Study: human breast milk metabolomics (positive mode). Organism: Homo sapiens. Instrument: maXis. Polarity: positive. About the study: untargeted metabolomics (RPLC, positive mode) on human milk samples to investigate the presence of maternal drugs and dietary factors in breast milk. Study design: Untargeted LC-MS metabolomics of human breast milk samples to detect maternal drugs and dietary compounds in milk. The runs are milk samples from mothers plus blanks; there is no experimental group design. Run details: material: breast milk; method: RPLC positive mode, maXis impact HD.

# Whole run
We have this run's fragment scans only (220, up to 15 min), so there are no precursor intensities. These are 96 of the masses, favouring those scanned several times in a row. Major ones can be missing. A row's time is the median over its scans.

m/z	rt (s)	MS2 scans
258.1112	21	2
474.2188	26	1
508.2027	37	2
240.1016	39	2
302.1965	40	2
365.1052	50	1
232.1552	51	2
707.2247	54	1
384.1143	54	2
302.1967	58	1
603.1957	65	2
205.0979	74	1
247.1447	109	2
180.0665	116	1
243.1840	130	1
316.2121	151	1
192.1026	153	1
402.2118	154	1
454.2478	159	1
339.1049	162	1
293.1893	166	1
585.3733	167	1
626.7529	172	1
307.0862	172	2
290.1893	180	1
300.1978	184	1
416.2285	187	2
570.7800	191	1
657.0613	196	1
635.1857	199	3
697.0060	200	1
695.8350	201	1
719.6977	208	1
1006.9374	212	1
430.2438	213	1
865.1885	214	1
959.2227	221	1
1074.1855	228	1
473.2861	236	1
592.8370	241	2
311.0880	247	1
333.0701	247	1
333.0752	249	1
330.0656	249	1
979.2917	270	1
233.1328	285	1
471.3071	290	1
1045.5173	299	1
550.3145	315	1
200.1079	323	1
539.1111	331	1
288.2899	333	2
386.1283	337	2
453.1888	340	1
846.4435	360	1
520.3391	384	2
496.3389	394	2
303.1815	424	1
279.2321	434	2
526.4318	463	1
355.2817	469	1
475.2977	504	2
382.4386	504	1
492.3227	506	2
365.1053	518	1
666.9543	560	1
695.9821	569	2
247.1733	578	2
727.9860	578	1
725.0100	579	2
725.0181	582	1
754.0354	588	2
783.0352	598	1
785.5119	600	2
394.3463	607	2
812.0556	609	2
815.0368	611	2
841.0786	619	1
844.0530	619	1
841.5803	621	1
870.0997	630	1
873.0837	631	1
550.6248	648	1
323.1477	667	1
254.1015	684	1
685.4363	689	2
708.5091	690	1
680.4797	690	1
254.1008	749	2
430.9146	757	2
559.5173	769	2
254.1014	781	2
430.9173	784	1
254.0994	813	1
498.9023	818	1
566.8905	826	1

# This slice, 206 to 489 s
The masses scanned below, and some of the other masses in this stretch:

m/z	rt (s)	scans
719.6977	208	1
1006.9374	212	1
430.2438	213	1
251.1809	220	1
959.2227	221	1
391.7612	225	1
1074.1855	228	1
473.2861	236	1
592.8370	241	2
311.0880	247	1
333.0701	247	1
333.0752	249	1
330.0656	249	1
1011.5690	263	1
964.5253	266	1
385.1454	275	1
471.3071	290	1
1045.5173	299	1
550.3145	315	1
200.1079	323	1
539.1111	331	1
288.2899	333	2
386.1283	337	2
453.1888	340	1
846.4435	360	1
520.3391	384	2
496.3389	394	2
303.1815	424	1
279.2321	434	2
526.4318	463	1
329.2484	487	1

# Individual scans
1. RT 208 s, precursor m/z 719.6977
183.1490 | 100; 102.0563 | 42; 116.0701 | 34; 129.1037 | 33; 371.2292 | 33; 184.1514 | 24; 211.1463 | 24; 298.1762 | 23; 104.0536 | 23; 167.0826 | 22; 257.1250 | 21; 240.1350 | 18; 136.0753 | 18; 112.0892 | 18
Fragments with one fitting formula: 116.0701 C5H10NO2+, 102.0563 C4H8NO2+. Formula: undetermined. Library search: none.

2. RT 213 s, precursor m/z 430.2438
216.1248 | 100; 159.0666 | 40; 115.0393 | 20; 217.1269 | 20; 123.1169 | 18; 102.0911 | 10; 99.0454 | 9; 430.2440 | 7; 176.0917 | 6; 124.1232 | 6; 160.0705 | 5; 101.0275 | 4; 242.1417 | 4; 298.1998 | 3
Likely COC(=O)CCC(=O)OCCN1C(C)(C)CC(OC(=O)CCC(=O)OC)CC1(C)C (C21H35NO8, [M+H]+). Likely class: Carboxylic acids and derivatives.
Peaks:
99.0454 C5H7O2+
102.0911 C5H12NO+
115.0393 C5H7O3+ from *C(=O)CCC(=O)OC
123.1169 C9H15+
159.0666 C7H11O4+ from *CCOC(=O)CCC(=O)OC
176.0917 C7H14NO4+
216.1248 C10H18NO4+
430.2440 C21H36NO8+ precursor
Possible structures for C21H35NO8 [M+H]+ (probability):
COC(=O)CCC(=O)OCCN1C(C)(C)CC(OC(=O)CCC(=O)OC)CC1(C)C, p=0.77
other, p=0.23

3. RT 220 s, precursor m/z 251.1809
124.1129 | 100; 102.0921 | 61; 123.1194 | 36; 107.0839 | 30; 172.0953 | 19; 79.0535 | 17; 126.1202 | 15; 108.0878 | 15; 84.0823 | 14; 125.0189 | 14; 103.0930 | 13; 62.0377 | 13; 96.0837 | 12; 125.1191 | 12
Formula: undetermined. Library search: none.

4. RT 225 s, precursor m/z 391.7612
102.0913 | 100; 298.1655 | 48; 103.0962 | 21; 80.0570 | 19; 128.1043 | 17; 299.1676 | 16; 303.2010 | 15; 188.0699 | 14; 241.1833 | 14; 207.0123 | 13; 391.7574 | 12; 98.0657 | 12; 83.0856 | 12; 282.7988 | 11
Fragments with one fitting formula: 83.0856 C6H11+. Formula: undetermined. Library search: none.

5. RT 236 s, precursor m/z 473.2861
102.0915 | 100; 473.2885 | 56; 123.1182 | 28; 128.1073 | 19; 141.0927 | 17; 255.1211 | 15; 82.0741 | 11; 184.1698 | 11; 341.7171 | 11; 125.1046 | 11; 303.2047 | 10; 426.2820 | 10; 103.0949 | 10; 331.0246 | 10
Fragments with one fitting formula: 141.0927 C8H13O2+, 123.1182 C9H15+. Ranked ion formulas (unconfirmed): C23H41N2O8+ 0.10. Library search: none.

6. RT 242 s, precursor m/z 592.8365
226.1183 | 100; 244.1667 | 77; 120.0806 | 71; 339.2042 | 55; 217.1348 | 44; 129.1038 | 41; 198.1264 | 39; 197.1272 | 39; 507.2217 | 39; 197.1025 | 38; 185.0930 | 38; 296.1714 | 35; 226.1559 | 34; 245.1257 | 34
Fragments with one fitting formula: 129.1038 C6H13N2O+. Formula: undetermined. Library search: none.

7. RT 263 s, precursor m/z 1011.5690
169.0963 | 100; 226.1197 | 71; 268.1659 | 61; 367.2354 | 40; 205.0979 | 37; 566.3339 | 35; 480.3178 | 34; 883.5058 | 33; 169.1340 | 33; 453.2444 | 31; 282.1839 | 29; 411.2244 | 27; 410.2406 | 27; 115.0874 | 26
Fragments with one fitting formula: 115.0874 C5H11N2O+. Formula: undetermined. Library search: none.

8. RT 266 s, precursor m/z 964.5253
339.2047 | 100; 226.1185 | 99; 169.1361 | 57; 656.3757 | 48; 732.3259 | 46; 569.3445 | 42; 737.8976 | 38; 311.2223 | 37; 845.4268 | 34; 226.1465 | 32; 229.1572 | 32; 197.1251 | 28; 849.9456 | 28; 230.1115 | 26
Formula: undetermined. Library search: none.

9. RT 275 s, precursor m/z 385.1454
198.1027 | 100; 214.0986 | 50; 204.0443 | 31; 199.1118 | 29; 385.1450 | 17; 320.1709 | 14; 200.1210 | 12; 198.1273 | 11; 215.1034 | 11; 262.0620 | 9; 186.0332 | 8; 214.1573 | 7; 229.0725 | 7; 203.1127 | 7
Best ion formula, uncertain: C18H21N6O2S+. This scan alone may not settle the call.

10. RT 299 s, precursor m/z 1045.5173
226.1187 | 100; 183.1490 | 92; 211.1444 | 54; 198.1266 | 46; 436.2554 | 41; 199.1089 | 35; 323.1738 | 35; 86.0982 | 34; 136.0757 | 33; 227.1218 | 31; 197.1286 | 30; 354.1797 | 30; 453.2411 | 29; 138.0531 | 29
Fragments with one fitting formula: 86.0982 C5H12N+. Formula: undetermined. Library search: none.

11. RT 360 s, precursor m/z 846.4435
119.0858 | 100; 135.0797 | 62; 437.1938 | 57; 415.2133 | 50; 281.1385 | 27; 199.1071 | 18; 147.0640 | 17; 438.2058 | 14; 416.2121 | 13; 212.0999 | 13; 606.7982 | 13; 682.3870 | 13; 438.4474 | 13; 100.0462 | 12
Formula: undetermined. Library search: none.

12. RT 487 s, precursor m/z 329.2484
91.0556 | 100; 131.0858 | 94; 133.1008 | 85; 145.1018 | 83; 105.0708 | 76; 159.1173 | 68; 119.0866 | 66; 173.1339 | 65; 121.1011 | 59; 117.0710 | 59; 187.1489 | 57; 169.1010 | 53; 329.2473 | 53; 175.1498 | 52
Level 3: C22H32O2 | [M+H]+ | FA 22:6 or isomer. Belongs to fatty acid.
Peaks:
91.0556 C7H7+
105.0708 C8H9+
117.0710 C9H9+
119.0866 C9H11+
121.1011 C9H13+
131.0858 C10H11+ (loss of C12H22O2)
133.1008 C10H13+ (loss of C12H20O2)
145.1018 C11H13+ (loss of C11H20O2)
159.1173 C12H15+ (loss of C10H18O2)
169.1010 C13H13+ (loss of C9H20O2)
173.1339 C13H17+ (loss of C9H16O2)
175.1498 C13H19+ (loss of C9H14O2)
187.1489 C14H19+ (loss of C8H14O2)
329.2473 C22H33O2+ precursor

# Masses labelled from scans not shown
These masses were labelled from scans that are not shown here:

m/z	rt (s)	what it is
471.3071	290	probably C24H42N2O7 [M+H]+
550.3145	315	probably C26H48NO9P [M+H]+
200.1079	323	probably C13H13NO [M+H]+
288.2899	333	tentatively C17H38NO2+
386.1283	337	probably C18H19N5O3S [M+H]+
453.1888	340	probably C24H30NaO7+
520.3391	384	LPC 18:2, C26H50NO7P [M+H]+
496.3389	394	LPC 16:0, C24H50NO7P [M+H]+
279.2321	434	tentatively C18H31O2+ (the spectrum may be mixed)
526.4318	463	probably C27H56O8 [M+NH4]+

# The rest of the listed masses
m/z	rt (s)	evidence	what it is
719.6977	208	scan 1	not assigned
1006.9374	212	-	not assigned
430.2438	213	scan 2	likely COC(=O)CCC(=O)OCCN1C(C)(C)CC(OC(=O)CCC(=O)OC)CC1(C)C, C21H35NO8 [M+H]+, usually a lab contaminant
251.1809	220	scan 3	not assigned
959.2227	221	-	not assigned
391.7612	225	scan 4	not assigned
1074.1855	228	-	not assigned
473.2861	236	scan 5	not assigned
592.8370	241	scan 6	not assigned
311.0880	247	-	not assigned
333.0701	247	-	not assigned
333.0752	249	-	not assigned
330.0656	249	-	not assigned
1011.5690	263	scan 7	not assigned
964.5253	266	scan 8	not assigned
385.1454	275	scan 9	tentatively C18H21N6O2S+
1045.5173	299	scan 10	not assigned
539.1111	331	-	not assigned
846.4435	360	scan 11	not assigned
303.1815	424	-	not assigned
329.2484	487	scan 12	tentatively FA 22:6 or an isomer, C22H32O2 [M+H]+